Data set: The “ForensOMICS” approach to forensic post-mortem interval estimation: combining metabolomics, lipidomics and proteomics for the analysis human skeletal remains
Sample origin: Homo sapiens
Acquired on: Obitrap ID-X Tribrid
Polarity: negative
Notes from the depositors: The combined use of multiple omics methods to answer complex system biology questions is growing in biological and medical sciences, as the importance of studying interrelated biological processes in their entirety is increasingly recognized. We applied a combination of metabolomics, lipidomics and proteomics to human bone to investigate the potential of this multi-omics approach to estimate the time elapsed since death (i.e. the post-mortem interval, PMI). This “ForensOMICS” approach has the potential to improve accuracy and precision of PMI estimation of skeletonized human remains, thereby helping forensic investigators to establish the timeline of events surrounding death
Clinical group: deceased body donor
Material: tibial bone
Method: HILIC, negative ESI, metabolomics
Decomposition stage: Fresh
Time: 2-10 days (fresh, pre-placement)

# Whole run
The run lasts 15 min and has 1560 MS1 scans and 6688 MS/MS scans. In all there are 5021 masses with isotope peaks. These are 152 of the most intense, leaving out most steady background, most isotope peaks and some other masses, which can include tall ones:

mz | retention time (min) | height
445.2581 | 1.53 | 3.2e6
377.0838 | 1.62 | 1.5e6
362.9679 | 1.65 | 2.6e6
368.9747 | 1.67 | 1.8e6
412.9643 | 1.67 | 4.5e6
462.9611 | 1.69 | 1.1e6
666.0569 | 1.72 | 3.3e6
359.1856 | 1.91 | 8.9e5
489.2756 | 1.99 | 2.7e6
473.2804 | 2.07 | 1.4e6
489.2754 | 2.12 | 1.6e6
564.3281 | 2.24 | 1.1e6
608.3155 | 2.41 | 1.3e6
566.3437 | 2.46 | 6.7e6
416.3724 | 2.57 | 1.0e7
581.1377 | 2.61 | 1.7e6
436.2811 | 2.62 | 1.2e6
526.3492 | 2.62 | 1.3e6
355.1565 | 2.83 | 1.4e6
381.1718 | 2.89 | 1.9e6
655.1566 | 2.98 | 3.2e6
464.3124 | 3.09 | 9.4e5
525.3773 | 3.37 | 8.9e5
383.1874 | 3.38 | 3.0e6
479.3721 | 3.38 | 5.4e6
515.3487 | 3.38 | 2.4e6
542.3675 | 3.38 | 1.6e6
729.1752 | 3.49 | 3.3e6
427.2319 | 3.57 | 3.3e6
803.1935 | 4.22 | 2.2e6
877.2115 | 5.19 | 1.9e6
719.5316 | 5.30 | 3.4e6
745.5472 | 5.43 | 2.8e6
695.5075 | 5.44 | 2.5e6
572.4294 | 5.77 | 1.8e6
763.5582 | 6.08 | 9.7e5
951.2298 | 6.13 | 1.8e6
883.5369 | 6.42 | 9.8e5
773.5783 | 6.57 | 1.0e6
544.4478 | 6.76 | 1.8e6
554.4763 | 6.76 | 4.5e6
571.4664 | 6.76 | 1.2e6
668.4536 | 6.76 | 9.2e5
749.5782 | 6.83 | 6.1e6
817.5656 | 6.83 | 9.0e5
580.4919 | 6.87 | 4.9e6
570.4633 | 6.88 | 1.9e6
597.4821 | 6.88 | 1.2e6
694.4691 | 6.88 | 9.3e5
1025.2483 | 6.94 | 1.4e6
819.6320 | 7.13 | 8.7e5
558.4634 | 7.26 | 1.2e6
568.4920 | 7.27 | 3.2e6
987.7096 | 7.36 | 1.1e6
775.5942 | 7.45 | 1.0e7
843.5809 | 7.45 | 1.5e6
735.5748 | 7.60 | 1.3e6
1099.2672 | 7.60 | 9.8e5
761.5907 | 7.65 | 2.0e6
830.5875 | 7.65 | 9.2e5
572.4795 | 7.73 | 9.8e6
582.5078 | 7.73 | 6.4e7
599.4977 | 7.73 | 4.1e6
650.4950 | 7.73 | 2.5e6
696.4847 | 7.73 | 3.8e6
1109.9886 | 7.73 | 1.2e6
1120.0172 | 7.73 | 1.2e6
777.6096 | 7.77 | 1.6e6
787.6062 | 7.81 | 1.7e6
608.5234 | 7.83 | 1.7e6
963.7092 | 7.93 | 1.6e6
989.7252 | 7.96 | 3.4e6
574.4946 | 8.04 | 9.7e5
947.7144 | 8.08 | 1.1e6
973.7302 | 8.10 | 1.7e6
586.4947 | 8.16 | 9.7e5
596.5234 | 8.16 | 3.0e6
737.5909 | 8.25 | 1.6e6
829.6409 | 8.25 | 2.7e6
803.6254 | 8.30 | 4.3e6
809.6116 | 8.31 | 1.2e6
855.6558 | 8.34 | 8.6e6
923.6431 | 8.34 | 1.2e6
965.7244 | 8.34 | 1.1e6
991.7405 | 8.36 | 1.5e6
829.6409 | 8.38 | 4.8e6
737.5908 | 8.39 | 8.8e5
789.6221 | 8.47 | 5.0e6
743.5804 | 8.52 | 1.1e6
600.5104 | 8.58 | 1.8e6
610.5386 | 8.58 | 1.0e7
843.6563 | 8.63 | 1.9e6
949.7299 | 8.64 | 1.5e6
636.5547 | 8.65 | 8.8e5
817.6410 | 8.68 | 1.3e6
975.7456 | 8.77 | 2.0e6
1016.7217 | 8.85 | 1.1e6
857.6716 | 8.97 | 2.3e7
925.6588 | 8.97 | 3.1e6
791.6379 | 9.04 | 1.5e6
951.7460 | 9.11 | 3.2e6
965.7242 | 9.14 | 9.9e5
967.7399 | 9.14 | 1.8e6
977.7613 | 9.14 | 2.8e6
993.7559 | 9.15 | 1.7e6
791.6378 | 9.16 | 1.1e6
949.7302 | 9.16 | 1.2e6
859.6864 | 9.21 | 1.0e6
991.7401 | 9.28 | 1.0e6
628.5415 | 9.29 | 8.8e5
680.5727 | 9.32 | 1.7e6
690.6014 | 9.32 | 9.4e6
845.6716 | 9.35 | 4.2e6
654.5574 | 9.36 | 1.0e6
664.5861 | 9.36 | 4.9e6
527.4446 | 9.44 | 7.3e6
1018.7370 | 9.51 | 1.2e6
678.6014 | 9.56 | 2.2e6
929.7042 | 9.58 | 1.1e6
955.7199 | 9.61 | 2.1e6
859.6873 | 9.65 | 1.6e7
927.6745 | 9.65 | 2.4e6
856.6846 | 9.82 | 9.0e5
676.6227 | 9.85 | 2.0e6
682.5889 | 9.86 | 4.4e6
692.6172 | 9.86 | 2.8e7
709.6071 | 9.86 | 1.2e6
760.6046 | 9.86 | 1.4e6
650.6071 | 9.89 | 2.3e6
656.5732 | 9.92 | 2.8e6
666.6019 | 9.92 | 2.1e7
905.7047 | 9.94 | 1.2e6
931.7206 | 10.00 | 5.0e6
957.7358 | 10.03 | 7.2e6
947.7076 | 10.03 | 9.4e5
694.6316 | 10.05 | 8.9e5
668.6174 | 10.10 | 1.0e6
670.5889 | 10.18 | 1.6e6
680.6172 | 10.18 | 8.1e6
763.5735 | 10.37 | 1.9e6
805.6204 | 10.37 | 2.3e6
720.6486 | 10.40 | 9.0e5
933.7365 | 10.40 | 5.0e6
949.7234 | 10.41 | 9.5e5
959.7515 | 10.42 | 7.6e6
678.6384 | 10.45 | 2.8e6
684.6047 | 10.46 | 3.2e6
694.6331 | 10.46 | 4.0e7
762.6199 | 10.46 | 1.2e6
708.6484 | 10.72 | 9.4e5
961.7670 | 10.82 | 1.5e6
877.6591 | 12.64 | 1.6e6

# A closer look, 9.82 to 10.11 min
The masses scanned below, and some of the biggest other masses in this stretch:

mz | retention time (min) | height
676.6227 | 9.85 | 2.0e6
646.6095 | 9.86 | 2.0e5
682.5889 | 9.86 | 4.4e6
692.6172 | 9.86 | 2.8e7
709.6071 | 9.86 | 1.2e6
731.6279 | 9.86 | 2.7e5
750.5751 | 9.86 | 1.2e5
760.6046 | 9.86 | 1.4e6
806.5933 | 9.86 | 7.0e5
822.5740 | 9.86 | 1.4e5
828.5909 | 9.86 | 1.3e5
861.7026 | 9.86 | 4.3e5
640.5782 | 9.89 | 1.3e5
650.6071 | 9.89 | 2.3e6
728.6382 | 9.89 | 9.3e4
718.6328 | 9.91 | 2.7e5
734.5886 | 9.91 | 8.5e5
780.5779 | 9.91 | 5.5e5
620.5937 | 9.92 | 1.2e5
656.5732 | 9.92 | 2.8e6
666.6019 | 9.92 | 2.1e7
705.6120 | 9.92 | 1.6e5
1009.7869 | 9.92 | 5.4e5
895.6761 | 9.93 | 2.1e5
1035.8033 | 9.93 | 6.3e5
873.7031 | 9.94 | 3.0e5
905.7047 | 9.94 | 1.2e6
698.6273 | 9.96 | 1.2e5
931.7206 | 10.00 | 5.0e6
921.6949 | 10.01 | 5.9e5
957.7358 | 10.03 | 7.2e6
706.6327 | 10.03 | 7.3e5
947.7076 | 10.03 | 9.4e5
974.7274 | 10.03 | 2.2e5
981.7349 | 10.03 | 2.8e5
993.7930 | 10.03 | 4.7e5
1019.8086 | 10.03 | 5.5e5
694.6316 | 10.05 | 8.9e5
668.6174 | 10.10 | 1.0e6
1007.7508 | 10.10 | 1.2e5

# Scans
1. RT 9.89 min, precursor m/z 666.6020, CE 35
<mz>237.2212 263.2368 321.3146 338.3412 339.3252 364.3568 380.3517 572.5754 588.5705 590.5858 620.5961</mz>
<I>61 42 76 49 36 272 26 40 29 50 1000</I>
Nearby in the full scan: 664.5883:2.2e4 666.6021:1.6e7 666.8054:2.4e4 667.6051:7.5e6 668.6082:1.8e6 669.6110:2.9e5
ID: Composition C41H80NO5-; not identified further. Likely class: Sphingolipids.
Assigned peaks:
- m/z 237.2212 C16H29O-
- m/z 263.2368 C18H31O-
- m/z 321.3146 C22H41O-
- m/z 338.3412 C22H44NO-
- m/z 364.3568 C24H46NO-
- m/z 572.5754 C39H74NO- loss of C2H6O4
- m/z 590.5858 C39H76NO2- loss of C2H4O3
- m/z 620.5961 C40H78NO3- loss of CH2O2

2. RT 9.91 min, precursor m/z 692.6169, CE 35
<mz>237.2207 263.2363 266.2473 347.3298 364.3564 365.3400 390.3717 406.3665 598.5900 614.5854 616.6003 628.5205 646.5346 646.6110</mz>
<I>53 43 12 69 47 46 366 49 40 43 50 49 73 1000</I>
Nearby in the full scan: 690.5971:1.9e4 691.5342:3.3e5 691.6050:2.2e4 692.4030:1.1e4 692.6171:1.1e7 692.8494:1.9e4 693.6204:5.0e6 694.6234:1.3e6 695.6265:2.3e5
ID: Composition C43H82NO5-; not identified further. Likely class: Sphingolipids.
Assigned peaks:
- m/z 237.2207 C16H29O-
- m/z 263.2363 C18H31O-
- m/z 347.3298 C24H43O-
- m/z 364.3564 C24H46NO-
- m/z 365.3400 C24H45O2-
- m/z 390.3717 C26H48NO-
- m/z 406.3665 C26H48NO2-
- m/z 598.5900 C41H76NO- loss of C2H6O4
- m/z 614.5854 C41H76NO2- loss of C2H6O3
- m/z 616.6003 C41H78NO2- loss of C2H4O3
- m/z 646.6110 C42H80NO3- loss of CH2O2

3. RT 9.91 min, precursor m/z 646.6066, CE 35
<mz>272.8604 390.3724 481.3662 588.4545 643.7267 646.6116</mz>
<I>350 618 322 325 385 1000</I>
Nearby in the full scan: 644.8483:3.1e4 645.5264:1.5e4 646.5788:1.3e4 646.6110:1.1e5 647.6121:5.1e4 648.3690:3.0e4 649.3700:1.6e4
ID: Appears at about the same time as scan 2, and together they fit one molecule, C42H81NO3, as [M+HCOO]- there and [M-H]- here. That would make the ion C42H80NO3-.

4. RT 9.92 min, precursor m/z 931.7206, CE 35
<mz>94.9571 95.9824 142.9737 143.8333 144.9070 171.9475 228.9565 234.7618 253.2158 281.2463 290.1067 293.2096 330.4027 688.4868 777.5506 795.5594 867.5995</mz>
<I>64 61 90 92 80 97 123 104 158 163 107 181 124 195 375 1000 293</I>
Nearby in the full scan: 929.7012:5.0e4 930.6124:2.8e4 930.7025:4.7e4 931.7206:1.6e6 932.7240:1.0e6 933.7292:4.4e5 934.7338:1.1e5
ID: Best ion formula, uncertain: C56H99O10-. This scan alone may not settle the call. Much of the strong signal is not assigned to this ion.

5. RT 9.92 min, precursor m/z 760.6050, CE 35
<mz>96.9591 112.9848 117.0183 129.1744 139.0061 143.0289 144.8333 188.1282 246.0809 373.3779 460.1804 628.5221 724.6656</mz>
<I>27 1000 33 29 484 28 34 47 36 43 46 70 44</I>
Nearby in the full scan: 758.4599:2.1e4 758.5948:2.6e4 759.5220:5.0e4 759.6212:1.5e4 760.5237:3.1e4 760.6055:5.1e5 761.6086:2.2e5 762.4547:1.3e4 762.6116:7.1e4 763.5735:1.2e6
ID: Appears at about the same time as scan 2, and together they fit one molecule, C42H81NO3, as [M+HCOO]- there and [M+HCOO+HCOONa]- here. Going by this scan only: Tentatively the lipid Cer 42:2;O2 (C42H81NO3, [M+CF3COO]-). This ion alone may not settle the call.
Assigned peaks:
- m/z 112.9848 C2F3O2-
- m/z 188.1282 C9H18NO3-

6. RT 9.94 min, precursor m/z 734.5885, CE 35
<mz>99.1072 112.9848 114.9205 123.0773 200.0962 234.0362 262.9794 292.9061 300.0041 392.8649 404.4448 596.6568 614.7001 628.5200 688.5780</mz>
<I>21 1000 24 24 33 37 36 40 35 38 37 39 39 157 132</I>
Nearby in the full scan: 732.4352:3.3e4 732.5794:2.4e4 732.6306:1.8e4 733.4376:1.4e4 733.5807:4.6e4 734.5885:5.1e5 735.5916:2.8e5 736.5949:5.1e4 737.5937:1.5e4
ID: Appears at about the same time as scan 1, and the two masses fit one molecule, C40H79NO3, as [M+HCOO]- there and [M+HCOO+HCOONa]- here. That would make the ion C42H81NNaO7-.
Assigned peaks:
- m/z 112.9848 C2H2NaO4-
- m/z 628.5200 C38H71NNaO4-
- m/z 688.5780 C41H79NNaO5- loss of CH2O2

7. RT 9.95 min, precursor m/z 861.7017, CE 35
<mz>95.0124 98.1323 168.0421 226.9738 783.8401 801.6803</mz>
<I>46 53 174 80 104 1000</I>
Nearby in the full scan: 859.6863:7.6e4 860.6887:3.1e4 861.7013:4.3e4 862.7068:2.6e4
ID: sphingomyelin; SM 42:0;O2; C47H97N2O6P; [M+HCOO]-. Only the total of carbons and double bonds is known.
Assigned peaks:
- m/z 95.0124 C5H3O2-
- m/z 168.0421 C4H11NO4P-
- m/z 801.6803 C46H94N2O6P- loss of C2H4O2

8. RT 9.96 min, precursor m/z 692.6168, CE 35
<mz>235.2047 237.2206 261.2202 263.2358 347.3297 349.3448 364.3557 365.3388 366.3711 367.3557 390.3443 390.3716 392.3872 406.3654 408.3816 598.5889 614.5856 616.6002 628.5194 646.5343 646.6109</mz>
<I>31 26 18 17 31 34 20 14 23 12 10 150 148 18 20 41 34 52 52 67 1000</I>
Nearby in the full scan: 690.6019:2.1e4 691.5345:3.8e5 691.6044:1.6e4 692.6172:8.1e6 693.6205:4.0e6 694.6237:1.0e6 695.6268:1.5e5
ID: Appears at about the same time as scan 5, and the two masses fit one molecule, C42H81NO3, as [M+CF3COO]- there and [M+HCOO]- here. The ion is then C43H82NO5-.
Assigned peaks:
- m/z 390.3716 C26H48NO-
- m/z 392.3872 C26H50NO-
- m/z 598.5889 C41H76NO- loss of C2H6O4
- m/z 616.6002 C41H78NO2- loss of C2H4O3
- m/z 646.6109 C42H80NO3- loss of CH2O2

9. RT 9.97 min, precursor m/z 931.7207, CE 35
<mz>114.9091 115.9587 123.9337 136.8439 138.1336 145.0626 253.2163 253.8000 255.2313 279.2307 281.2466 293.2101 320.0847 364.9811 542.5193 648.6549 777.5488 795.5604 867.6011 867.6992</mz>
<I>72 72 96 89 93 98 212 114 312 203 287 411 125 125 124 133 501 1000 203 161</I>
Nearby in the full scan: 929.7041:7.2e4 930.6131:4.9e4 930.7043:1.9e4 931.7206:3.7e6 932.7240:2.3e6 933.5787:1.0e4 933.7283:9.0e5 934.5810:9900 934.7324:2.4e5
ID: Best ion formula, uncertain: C56H99O10-.
Assigned peaks:
- m/z 253.2163 C16H29O2-
- m/z 255.2313 C16H31O2-
- m/z 279.2307 C18H31O2-
- m/z 281.2466 C18H33O2-
- m/z 293.2101 C18H29O3-
- m/z 777.5488 C45H77O10-
- m/z 867.6992 C55H95O7- loss of CH2O2 + H2O

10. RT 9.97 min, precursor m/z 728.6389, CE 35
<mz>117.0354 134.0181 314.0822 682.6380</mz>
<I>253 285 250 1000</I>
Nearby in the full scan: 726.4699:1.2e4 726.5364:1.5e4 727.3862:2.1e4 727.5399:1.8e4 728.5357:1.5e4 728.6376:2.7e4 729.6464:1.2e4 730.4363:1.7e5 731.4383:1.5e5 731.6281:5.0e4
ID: Likely the lipid Cer 42:0;O4 (C42H85NO5, [M+HCOO]-).
Assigned peaks:
- m/z 117.0354 C8H5O-
- m/z 682.6380 C42H84NO5- loss of CH2O2

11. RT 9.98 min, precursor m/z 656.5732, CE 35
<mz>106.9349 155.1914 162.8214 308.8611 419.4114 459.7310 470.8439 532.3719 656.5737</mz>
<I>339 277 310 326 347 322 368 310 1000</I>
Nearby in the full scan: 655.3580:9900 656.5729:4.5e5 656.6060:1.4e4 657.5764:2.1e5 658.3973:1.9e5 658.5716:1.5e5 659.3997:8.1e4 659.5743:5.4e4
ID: Elutes with scan 1, and together they fit one molecule, C40H79NO3, as [M+HCOO]- there and [M+Cl]- here. Going by this scan only: Likely inorganic or metal-containing ion.

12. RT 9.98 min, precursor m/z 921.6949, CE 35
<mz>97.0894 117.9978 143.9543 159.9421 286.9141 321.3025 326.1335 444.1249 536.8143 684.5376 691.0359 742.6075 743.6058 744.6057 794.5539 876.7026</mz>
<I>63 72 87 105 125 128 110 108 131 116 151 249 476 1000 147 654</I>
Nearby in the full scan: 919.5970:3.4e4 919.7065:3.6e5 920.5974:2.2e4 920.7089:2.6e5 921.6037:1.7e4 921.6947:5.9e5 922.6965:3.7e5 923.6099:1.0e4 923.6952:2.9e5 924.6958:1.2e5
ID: Best ion formula, uncertain: C61H93O6-.
Assigned peaks:
- m/z 743.6058 C54H79O-

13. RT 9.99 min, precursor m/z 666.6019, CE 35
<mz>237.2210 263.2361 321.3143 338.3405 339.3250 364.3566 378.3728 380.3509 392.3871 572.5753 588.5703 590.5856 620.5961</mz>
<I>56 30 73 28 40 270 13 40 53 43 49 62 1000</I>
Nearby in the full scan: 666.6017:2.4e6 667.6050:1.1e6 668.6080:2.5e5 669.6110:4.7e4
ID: Composition C41H80NO5-; not identified further. Likely class: Sphingolipids.
Assigned peaks:
- m/z 237.2210 C16H29O-
- m/z 321.3143 C22H41O-
- m/z 364.3566 C24H46NO-
- m/z 392.3871 C26H50NO-
- m/z 572.5753 C39H74NO- loss of C2H6O4
- m/z 588.5703 C39H74NO2- loss of C2H6O3
- m/z 590.5856 C39H76NO2- loss of C2H4O3
- m/z 620.5961 C40H78NO3- loss of CH2O2

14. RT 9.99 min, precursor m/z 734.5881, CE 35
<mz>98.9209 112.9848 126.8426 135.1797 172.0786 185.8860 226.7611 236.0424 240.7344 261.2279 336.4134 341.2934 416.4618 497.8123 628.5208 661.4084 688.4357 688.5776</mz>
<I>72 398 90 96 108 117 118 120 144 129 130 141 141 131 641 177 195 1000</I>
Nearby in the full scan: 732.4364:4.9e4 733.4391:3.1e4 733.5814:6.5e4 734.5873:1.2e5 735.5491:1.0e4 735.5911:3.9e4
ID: Comes out with scan 1, and the two masses fit one molecule, C40H79NO3, as [M+HCOO]- there and [M+HCOO+HCOONa]- here. That would make the ion C42H81NNaO7-.
Assigned peaks:
- m/z 112.9848 C2H2NaO4-
- m/z 628.5208 C38H71NNaO4-
- m/z 688.5776 C41H79NNaO5- loss of CH2O2

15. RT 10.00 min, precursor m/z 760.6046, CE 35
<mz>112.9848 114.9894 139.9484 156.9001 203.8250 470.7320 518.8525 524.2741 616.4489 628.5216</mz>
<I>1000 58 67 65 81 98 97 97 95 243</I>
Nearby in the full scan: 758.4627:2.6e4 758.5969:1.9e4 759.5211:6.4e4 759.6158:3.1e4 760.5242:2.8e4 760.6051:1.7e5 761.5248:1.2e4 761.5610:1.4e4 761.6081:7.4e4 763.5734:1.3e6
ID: Comes out with scan 2, and together they fit one molecule, C42H81NO3, as [M+HCOO]- there and [M+HCOO+HCOONa]- here. From this scan alone: Tentatively the lipid Cer 42:2;O2 (C42H81NO3, [M+CF3COO]-). This ion alone may not settle the call.
Assigned peaks:
- m/z 112.9848 C2F3O2-
- m/z 616.4489 C35H61F3NO4-

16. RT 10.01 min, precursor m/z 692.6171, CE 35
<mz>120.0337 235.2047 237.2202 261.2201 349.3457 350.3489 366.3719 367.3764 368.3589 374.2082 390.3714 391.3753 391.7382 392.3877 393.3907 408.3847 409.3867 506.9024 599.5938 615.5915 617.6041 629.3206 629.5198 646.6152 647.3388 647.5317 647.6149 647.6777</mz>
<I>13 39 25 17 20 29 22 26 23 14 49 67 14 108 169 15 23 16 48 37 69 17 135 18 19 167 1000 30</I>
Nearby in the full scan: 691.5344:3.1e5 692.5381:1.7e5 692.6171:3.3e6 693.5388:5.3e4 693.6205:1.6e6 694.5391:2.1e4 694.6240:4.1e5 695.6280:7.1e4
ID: Comes out with scan 5, and the two masses fit one molecule, C42H81NO3, as [M+CF3COO]- there and [M+HCOO]- here. So this ion is probably C43H82NO5-.
Assigned peaks:
- m/z 390.3714 C26H48NO-
- m/z 392.3877 C26H50NO-
- m/z 599.5938 C38H79O4- loss of C5H3NO

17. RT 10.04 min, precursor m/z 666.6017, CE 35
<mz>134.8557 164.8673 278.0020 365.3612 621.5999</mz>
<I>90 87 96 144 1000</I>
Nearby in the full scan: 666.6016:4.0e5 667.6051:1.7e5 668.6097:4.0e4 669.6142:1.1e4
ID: Likely inorganic or metal-containing ion.

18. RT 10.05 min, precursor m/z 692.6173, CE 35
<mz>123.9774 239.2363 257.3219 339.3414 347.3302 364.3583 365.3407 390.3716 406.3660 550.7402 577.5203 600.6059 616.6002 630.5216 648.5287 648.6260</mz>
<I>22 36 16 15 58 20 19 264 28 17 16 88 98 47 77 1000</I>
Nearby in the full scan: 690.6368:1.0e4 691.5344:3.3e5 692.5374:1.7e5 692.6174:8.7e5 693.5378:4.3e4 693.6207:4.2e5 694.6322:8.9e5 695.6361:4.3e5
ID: Comes out with scan 5, and together they fit one molecule, C42H81NO3, as [M+CF3COO]- there and [M+HCOO]- here. So this ion is probably C43H82NO5-.
Assigned peaks:
- m/z 347.3302 C24H43O-
- m/z 390.3716 C26H48NO-
- m/z 600.6059 C41H78NO- loss of C2H4O4
- m/z 616.6002 C41H78NO2- loss of C2H4O3
- m/z 648.6260 C42H82NO3- loss of CO2

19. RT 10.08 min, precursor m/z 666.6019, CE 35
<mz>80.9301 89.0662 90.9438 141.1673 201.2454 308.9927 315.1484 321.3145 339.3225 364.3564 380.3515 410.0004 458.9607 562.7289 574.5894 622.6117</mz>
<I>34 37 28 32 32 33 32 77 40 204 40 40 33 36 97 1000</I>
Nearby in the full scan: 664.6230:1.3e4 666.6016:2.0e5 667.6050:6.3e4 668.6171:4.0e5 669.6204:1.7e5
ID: Likely inorganic or metal-containing ion.

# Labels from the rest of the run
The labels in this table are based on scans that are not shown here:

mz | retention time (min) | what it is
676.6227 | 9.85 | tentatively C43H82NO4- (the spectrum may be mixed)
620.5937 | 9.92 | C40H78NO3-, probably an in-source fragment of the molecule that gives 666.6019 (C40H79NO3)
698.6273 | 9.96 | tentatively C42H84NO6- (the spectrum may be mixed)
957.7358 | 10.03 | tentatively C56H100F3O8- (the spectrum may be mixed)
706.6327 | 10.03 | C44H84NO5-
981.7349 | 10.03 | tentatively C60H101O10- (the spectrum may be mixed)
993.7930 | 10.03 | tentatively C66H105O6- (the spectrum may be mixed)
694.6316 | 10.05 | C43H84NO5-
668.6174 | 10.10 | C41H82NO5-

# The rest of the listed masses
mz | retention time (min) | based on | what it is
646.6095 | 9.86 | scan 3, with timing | probably [M-H]- of the molecule that gives 760.6046 (tentatively Cer 42:2;O2)
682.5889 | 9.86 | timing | probably [M+Cl]- of the molecule that gives 760.6046 (tentatively Cer 42:2;O2)
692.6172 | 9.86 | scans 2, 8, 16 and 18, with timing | probably [M+HCOO]- of the molecule that gives 760.6046 (tentatively Cer 42:2;O2)
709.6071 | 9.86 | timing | probably [M+NO3]- of the molecule that gives 760.6046 (tentatively Cer 42:2;O2)
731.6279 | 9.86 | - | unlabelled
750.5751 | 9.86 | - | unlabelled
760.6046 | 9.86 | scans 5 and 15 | tentatively Cer 42:2;O2, C42H81NO3 [M+CF3COO]-
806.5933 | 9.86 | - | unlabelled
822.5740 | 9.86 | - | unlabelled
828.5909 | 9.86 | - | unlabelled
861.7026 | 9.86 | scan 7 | SM 42:0;O2, C47H97N2O6P [M+HCOO]-
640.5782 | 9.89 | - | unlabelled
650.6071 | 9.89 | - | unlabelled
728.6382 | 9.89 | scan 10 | likely Cer 42:0;O4, C42H85NO5 [M+HCOO]-
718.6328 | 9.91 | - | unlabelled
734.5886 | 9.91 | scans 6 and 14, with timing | probably [M+HCOO+HCOONa]- of the molecule that gives 666.6019 (C40H79NO3)
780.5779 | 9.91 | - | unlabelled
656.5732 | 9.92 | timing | probably [M+Cl]- of the molecule that gives 666.6019 (C40H79NO3)
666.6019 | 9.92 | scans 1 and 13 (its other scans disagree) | C41H80NO5-, which with 656.5732, 734.5886 and 620.5937 fits [M+HCOO]- of C40H79NO3
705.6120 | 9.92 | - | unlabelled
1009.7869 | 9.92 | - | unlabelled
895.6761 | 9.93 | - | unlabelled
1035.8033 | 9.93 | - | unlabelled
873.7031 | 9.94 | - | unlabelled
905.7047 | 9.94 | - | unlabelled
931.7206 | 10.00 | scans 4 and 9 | tentatively C56H99O10- (the spectrum may be mixed)
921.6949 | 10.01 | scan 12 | tentatively C61H93O6-
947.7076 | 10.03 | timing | probably [M+Cl]- of the molecule that gives 957.7358 (tentatively C55H99F3O6)
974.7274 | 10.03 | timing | probably [M+NO3]- of the molecule that gives 957.7358 (tentatively C55H99F3O6)
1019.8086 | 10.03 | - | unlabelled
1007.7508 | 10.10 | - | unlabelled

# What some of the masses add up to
- At 9.86 min, 5 masses probably come from one molecule, tentatively Cer 42:2;O2 (C42H81NO3): 760.6046 [M+CF3COO]-, 646.6095 [M-H]-, 692.6172 [M+HCOO]-, 682.5889 [M+Cl]- and 709.6071 [M+NO3]-.
- At 9.92 min, 4 masses probably come from one molecule, C40H79NO3: 666.6019 [M+HCOO]-, 656.5732 [M+Cl]-, 734.5886 [M+HCOO+HCOONa]- and 620.5937 fragment.
- At 10.03 min, 3 masses probably come from one molecule, C55H99F3O6: 957.7358 [M+HCOO]-, 947.7076 [M+Cl]- and 974.7274 [M+NO3]-.